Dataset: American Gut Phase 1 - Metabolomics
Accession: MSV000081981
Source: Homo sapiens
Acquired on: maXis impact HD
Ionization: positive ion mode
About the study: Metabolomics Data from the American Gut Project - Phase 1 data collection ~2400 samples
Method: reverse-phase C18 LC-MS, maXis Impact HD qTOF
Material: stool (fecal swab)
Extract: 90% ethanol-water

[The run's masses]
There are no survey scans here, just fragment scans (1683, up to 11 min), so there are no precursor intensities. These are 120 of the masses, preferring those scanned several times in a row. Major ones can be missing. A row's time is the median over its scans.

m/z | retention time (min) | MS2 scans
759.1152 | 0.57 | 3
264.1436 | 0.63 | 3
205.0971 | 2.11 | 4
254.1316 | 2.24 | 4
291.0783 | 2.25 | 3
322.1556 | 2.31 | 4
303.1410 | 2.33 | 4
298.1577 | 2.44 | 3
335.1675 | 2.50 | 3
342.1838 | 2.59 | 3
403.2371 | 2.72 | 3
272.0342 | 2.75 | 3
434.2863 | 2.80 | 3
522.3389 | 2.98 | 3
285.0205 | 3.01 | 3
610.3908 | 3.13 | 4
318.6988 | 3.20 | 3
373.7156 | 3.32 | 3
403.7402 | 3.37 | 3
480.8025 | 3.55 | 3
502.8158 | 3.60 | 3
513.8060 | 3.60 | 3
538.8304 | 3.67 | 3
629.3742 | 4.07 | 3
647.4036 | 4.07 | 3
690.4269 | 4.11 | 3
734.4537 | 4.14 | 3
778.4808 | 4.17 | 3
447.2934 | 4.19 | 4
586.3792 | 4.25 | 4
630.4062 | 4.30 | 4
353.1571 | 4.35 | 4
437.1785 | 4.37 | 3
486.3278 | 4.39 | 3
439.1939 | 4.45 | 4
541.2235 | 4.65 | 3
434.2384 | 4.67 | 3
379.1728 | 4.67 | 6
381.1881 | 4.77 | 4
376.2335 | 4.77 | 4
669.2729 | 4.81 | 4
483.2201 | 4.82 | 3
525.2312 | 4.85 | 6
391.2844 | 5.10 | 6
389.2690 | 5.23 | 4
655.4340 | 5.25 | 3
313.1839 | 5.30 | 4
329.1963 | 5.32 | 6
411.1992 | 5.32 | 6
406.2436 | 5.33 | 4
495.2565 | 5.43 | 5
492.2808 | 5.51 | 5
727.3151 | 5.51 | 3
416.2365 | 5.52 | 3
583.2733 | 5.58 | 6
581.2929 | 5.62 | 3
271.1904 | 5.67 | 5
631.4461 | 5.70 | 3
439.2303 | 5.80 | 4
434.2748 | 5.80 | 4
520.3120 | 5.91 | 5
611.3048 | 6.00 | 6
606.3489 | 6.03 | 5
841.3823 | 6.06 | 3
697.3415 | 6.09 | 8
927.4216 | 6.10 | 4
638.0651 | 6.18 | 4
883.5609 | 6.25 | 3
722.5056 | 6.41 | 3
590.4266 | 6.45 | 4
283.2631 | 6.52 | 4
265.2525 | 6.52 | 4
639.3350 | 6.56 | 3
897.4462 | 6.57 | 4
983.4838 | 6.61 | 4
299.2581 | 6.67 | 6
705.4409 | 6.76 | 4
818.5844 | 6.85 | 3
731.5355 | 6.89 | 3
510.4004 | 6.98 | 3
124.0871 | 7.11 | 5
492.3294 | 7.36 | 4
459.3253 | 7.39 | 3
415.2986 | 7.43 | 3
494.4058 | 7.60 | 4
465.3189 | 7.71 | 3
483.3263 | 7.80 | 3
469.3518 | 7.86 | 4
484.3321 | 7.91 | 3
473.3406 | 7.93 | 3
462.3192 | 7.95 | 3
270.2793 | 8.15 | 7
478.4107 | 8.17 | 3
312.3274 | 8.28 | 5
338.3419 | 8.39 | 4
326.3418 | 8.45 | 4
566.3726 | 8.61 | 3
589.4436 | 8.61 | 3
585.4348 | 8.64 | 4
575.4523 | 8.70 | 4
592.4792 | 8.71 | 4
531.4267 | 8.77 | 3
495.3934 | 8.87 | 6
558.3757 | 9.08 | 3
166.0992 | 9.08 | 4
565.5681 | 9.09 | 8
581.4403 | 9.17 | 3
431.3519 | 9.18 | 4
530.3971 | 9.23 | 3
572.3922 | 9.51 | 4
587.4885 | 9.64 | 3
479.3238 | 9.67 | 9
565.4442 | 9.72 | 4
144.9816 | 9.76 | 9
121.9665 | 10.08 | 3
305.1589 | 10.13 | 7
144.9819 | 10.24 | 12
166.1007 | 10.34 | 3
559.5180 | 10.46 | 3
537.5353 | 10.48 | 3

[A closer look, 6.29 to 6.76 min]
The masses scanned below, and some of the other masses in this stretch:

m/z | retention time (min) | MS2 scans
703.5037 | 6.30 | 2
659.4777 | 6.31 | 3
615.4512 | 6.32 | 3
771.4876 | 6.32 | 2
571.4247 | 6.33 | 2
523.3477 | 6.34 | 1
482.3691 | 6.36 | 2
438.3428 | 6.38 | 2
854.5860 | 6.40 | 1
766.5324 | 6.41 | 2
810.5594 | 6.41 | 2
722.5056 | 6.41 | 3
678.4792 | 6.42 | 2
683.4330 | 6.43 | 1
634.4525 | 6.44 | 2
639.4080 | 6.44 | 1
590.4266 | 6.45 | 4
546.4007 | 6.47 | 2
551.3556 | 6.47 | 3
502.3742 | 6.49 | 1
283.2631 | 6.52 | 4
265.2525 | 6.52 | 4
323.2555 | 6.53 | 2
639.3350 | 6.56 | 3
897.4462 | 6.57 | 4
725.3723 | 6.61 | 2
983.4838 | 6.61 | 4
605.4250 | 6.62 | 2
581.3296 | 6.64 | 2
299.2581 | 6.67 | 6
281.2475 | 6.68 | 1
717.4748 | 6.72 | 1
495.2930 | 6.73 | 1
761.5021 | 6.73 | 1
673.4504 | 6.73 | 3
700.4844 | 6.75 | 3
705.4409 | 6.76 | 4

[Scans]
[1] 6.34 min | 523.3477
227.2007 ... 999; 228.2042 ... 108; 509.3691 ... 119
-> Ion C26H51O10+, likely [M+H]+ of C26H50O10; structure open. Estimated probability 0.95. Class: Fatty Acyls.
Chance of each structure for C26H50O10 [M+H]+: polysorbate 20, CCCCCCCCCCCC(=O)OCCOCC(OCCO)C1OCC(OCCO)C1OCCO: 0.36; CCCCCCCCCCCC(=O)OCCOCCOCCOCCOCCOCCOCC(=O)O: 0.19; other: 0.45

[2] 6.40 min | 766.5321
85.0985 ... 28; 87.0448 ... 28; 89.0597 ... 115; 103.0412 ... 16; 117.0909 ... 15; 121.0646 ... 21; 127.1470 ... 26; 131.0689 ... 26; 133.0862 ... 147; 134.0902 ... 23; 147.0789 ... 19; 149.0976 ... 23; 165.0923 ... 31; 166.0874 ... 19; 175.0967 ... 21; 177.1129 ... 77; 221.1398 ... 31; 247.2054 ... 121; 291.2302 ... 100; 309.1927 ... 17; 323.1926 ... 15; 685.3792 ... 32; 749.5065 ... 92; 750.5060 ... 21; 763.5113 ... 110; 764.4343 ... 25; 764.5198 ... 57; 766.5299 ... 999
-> Fragment formulas: 291.2302 C19H31O2+, 247.2054 C17H27O+, 89.0597 C4H9O2+. Composition C39H76NO13+; not identified further. Estimated probability 0.93.

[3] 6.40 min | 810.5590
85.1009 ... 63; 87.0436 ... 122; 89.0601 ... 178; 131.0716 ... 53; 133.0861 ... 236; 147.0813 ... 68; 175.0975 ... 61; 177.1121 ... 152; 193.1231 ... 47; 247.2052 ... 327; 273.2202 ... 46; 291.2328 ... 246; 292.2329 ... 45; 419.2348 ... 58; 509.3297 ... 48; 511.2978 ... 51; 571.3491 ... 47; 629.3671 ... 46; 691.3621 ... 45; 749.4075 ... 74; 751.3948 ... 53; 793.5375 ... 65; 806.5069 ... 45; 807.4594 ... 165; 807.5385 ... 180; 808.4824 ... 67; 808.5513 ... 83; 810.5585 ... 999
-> Tentative composition C41H80NO14+. A better scan would help confirm this. Estimated probability 0.73.
Chance of each structure for C41H76O14 [M+NH4]+: CCCCCCCCCc1ccc(OCCOCCOCCOCCOCCOCCOCCOCCOCCOCCOCCOCCOCCO)cc1: 0.27; other: 0.73

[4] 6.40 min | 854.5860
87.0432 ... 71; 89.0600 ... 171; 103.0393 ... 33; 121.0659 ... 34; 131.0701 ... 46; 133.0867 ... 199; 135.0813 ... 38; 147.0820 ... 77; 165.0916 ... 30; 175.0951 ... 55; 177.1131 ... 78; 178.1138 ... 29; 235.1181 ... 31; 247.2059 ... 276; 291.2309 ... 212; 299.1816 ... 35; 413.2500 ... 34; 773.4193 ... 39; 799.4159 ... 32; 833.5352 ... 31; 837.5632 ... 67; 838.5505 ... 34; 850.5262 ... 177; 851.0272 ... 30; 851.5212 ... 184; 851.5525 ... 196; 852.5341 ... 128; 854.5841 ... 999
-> Assigned product ions: 291.2309 C19H31O2+, 247.2059 C17H27O+. Tentatively CCCCCCCCCc1ccc(OCCOCCOCCOCCOCCOCCOCCOCCOCCOCCOCCOCCOCCOCCO)cc1 (C43H80O15, [M+NH4]+).

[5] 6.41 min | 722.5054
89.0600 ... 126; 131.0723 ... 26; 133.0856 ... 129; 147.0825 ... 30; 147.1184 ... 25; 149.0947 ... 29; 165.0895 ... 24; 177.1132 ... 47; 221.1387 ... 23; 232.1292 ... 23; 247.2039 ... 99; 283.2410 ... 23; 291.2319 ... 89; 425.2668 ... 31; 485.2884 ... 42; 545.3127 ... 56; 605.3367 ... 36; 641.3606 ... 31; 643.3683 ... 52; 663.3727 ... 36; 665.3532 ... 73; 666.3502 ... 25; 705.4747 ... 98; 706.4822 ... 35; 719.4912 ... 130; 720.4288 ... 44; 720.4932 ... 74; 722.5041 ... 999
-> Fragment formulas: 705.4747 C37H69O12+, 247.2039 C17H27O+, 89.0600 C4H9O2+. Composition C37H72NO12+; not identified further.

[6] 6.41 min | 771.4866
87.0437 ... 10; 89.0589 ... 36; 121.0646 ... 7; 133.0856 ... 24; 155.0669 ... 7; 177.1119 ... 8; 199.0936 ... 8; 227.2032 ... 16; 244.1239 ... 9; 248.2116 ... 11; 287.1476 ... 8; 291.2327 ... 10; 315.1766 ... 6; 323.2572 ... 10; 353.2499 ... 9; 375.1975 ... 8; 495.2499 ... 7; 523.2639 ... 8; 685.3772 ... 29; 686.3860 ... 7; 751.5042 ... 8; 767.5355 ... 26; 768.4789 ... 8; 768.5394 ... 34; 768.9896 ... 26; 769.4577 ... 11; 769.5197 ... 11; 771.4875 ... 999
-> Peaks explained: 685.3772 C33H58NaO13+, 291.2327 C19H31O2+, 89.0589 C4H9O2+, 87.0437 C4H7O2+. Tentative composition C39H72NaO13+. Estimated probability 0.58.
Chance of each structure for C39H72O13 [M+Na]+: CCCCCCCCCc1ccc(OCCOCCOCCOCCOCCOCCOCCOCCOCCOCCOCCOCCO)cc1: 0.17; other: 0.83

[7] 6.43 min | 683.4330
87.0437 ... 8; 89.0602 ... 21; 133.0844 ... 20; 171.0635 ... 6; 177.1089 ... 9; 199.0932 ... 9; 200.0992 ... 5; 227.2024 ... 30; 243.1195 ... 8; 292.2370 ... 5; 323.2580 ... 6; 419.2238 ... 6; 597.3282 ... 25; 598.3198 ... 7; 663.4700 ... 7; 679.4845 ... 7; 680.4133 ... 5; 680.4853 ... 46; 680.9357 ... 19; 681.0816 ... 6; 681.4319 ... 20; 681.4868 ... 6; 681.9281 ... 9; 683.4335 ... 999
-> Composition C35H64NaO11+; not identified further. This ion alone may not settle the call.

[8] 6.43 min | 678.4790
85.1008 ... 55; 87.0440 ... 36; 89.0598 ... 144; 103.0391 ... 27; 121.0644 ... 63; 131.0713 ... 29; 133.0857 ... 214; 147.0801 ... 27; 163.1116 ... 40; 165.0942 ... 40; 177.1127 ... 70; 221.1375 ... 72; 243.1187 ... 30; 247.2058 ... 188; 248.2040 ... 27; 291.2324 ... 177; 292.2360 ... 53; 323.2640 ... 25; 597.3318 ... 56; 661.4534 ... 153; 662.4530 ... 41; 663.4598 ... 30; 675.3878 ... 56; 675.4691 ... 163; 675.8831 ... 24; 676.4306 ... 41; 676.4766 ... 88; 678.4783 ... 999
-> Fragments: 291.2324 C19H31O2+, 247.2058 C17H27O+. [M+NH4]+ of C35H64O11; a weak lead is CCCCCCCCCc1ccc(OCCOCCOCCOCCOCCOCCOCCOCCOCCOCCO)cc1 or something close to it. Estimated probability 0.50.
Chance of each structure for C35H64O11 [M+NH4]+: CCCCCCCCCc1ccc(OCCOCCOCCOCCOCCOCCOCCOCCOCCOCCO)cc1: 0.26; CCCCCCC(C)(C)c1ccc(OCCOCCOCCOCCOCCOCCOCCOCCOCCOCCO)cc1: 0.19; other: 0.55

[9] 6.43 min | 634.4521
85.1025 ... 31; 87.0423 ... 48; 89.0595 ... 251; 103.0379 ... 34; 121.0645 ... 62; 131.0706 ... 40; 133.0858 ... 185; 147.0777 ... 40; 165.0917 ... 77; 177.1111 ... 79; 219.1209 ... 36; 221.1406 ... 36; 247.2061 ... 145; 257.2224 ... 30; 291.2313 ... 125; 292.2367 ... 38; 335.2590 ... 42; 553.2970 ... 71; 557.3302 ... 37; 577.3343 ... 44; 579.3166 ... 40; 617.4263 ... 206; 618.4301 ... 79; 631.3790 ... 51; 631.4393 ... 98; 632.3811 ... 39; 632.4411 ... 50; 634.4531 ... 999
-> Fragment formulas: 617.4263 C33H61O10+, 247.2061 C17H27O+, 89.0595 C4H9O2+. Tentatively Nonoxynol-9, CCCCCCCCCc1ccc(OCCOCCOCCOCCOCCOCCOCCOCCOCCO)cc1 (C33H60O10, [M+NH4]+). Estimated probability 0.66.
Chance of each structure for C33H60O10 [M+NH4]+: Nonoxynol-9, CCCCCCCCCc1ccc(OCCOCCOCCOCCOCCOCCOCCOCCOCCO)cc1: 0.66; CCC(C)CC(C)(CC)c1ccc(OCCOCCOCCOCCOCCOCCOCCOCCOCCO)cc1: 0.05; CCC(C)CCC(CC)c1ccc(OCCOCCOCCOCCOCCOCCOCCOCCOCCO)cc1: 0.05; CCCCCCC(C)(C)c1ccc(OCCOCCOCCOCCOCCOCCOCCOCCOCCO)cc1: 0.03; other: 0.21

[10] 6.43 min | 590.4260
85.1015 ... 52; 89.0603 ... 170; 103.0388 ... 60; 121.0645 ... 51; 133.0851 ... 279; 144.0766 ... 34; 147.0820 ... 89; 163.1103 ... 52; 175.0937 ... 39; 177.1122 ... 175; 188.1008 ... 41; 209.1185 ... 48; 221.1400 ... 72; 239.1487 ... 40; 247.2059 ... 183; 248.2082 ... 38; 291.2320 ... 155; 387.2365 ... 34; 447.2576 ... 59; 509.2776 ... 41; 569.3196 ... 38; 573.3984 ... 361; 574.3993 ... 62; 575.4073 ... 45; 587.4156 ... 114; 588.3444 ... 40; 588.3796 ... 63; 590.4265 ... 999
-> Assigned product ions: 573.3984 C31H57O9+, 247.2059 C17H27O+. Tentative composition C31H60NO9+. Estimated probability 0.78.

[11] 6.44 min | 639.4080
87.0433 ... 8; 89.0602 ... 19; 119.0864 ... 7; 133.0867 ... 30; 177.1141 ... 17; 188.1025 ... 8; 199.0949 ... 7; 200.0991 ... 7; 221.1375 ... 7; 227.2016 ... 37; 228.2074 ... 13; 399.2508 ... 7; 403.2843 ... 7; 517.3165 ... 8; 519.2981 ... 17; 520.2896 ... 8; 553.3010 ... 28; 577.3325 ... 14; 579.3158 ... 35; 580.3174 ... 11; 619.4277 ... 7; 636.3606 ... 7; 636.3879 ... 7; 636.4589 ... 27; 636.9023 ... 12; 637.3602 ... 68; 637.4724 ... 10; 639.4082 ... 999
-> Elutes with scan 9, and together they fit one molecule, C33H60O10, as [M+NH4]+ there and [M+Na]+ here. Going by this scan only: Tentative composition C35H59O10+. A better scan would help confirm this.

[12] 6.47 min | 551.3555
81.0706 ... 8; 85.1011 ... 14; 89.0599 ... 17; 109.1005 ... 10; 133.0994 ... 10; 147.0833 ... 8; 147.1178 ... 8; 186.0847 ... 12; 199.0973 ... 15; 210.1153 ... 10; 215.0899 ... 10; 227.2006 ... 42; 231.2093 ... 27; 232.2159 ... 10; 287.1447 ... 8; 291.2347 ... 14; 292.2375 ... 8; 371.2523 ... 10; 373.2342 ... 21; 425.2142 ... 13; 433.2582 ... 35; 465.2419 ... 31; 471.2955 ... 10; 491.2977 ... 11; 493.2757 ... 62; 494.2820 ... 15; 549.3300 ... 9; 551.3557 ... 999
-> Tentative composition C31H51O8+. A better scan would help confirm this. Estimated probability 0.71.

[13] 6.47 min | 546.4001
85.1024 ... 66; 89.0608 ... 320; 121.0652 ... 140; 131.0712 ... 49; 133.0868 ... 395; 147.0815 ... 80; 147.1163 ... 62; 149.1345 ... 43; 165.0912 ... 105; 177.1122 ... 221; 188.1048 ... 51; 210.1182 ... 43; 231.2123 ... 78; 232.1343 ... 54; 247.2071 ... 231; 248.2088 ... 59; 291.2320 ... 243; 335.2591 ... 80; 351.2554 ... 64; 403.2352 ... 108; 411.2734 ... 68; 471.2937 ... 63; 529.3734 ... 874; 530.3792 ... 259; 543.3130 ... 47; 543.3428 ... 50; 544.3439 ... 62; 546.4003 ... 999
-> Ion C29H56NO8+, likely [M+NH4]+ of C29H52O8; structure open. A better scan would help confirm this. Estimated probability 0.70.
Chance of each structure for C29H52O8 [M+NH4]+: CCCCCCCCCc1ccc(OCCOCCOCCOCCOCCOCCOCCO)cc1: 0.39; CCCCCCCCCc1ccccc1OCCOCCOCCOCCOCCOCCOCCO: 0.06; other: 0.55

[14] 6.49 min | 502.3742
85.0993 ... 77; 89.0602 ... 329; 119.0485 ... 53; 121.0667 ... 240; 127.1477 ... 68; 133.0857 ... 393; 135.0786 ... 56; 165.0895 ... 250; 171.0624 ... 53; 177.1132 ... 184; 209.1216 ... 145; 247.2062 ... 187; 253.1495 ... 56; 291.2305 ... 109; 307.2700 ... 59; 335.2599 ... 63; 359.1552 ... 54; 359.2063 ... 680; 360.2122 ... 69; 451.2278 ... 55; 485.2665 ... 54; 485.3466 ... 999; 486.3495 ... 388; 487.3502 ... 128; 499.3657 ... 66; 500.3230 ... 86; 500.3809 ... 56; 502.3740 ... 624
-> Assigned product ions: 485.3466 C27H49O7+, 359.2063 C18H31O7+. Ion C27H52NO7+, likely [M+NH4]+ of C27H48O7; structure open. Estimated probability 0.85.
Chance of each structure for C27H48O7 [M+NH4]+: CCCCCCC(C)(C)c1ccc(OCCOCCOCCOCCOCCOCCO)cc1: 0.13; CCCCCCCCCc1ccc(OCCOCCOCCOCCOCCOCCO)cc1: 0.12; other: 0.75

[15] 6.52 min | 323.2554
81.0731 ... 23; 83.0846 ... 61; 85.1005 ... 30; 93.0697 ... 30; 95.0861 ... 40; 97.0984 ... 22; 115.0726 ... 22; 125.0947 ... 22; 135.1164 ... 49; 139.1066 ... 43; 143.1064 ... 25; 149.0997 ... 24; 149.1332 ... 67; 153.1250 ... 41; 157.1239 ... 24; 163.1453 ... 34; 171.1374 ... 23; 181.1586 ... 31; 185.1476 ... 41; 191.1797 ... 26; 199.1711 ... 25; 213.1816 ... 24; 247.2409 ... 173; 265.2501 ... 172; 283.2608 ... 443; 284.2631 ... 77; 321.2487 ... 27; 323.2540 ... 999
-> Assigned product ions: 265.2501 C16H34NaO+, 247.2409 C18H31+, 153.1250 C8H18NaO+, 135.1164 C10H15+, 95.0861 C7H11+, 83.0846 C6H11+. Tentative composition C18H36NaO3+.

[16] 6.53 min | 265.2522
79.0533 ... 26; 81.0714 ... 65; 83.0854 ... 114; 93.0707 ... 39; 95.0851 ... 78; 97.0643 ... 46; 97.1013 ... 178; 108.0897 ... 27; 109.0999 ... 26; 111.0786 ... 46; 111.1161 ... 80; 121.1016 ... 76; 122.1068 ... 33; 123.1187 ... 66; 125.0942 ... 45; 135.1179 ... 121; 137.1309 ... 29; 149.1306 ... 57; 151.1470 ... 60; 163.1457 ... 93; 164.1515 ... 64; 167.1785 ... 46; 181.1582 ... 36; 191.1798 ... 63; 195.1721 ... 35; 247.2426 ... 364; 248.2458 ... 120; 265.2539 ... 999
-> Assigned product ions: 247.2426 C18H31+, 111.1161 C8H15+, 97.1013 C7H13+, 83.0854 C6H11+. Composition C18H33O+; not identified further. Estimated probability 1.00. Class: Fatty Acyls.

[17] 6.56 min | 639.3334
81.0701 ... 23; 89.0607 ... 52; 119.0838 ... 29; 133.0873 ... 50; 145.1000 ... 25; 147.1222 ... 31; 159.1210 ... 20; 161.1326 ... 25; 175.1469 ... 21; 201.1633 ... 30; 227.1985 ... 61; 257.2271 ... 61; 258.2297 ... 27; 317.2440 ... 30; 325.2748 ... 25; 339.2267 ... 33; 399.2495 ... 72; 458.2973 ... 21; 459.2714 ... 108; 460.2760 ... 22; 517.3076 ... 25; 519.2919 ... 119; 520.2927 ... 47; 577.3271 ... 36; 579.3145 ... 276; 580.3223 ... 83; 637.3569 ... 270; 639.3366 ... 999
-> Tentative composition C31H52NaO12+. A better scan would help confirm this. Estimated probability 0.81.

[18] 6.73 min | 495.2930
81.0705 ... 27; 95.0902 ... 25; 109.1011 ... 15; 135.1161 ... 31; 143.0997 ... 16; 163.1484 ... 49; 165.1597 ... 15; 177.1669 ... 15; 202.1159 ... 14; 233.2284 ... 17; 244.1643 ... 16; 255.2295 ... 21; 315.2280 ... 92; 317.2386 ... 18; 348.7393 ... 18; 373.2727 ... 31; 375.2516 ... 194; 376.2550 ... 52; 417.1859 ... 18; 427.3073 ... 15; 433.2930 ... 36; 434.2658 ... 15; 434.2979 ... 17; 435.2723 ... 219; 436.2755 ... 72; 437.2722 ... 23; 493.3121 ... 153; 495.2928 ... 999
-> Assigned ions: 433.2930 C24H42NaO5+, 315.2280 C19H32NaO2+, 163.1484 C12H19+, 135.1161 C10H15+, 109.1011 C8H13+, 81.0705 C6H9+. Ion C25H44NaO8+, likely [M+Na]+ of C25H44O8; structure open. Estimated probability 0.94. Class: Carboxylic acids and derivatives.

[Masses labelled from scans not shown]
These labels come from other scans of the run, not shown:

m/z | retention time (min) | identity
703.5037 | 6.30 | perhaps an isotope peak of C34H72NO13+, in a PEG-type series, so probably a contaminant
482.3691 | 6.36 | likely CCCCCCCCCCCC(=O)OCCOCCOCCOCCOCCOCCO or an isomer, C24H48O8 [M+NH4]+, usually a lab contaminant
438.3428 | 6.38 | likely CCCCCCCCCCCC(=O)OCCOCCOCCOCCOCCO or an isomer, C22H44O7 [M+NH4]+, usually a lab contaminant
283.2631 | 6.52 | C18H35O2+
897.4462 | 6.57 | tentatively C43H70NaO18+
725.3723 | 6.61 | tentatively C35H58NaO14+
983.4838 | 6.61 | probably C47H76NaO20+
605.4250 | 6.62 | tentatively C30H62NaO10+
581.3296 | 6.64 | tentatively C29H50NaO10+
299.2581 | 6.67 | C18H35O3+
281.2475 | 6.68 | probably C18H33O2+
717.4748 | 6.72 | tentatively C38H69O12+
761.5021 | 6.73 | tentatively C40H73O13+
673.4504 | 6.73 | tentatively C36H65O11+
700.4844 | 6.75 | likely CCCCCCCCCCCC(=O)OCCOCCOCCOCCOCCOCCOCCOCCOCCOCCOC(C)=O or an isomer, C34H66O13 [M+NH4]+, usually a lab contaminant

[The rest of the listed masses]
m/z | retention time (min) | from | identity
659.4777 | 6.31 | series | probably an ethoxylated polymer, one of a series with steps of C2H4O
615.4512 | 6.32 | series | probably an ethoxylated polymer, one of a series with steps of C2H4O
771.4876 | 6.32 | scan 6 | tentatively C39H72NaO13+
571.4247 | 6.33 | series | probably an ethoxylated polymer, one of a series with steps of C2H4O
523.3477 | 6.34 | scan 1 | probably C26H50O10 [M+H]+
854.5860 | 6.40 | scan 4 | tentatively CCCCCCCCCc1ccc(OCCOCCOCCOCCOCCOCCOCCOCCOCCOCCOCCOCCOCCOCCO)cc1, C43H80O15 [M+NH4]+, usually a lab contaminant
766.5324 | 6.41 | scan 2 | C39H76NO13+, in a PEG-type series, so probably a contaminant
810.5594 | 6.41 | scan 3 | tentatively C41H80NO14+, in a PEG-type series, so probably a contaminant
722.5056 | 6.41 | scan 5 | probably C37H72NO12+, in a PEG-type series, so probably a contaminant
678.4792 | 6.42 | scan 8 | tentatively CCCCCCCCCc1ccc(OCCOCCOCCOCCOCCOCCOCCOCCOCCOCCO)cc1 or an isomer, C35H64O11 [M+NH4]+, usually a lab contaminant
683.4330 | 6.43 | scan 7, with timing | probably [M+Na]+ of the molecule that gives 678.4792 (C35H64O11), usually a lab contaminant
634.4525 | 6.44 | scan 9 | tentatively Nonoxynol-9, C33H60O10 [M+NH4]+, usually a lab contaminant
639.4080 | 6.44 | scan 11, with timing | tentatively C35H59O10+, though it may just be [M+Na]+ of the molecule that gives 634.4525 (tentatively Nonoxynol-9), usually a lab contaminant
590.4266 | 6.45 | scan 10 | tentatively C31H60NO9+, in a PEG-type series, so probably a contaminant
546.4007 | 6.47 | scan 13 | probably C29H52O8 [M+NH4]+, in a PEG-type series, so probably a contaminant
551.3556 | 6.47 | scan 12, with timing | tentatively C31H51O8+, though it may just be [M+Na]+ of the molecule that gives 546.4007 (C29H52O8)
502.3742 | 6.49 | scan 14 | probably C27H48O7 [M+NH4]+, in a PEG-type series, so probably a contaminant
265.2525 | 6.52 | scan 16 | C18H33O+
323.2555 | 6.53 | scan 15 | tentatively C18H36NaO3+
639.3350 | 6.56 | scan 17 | tentatively C31H52NaO12+
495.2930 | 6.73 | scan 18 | probably C25H44O8 [M+Na]+
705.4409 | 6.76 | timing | probably [M+Na]+ of the molecule that gives 700.4844 (C34H66O13), usually a lab contaminant

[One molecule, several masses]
- At 6.42 min, 2 masses probably come from one molecule, tentatively CCCCCCCCCc1ccc(OCCOCCOCCOCCOCCOCCOCCOCCOCCOCCO)cc1 or an isomer (C35H64O11), usually a lab contaminant: 678.4792 [M+NH4]+ and 683.4330 [M+Na]+.
- At 6.75 min, 2 masses probably come from one molecule, likely CCCCCCCCCCCC(=O)OCCOCCOCCOCCOCCOCCOCCOCCOCCOCCOC(C)=O or an isomer (C34H66O13), usually a lab contaminant: 700.4844 [M+NH4]+ and 705.4409 [M+Na]+.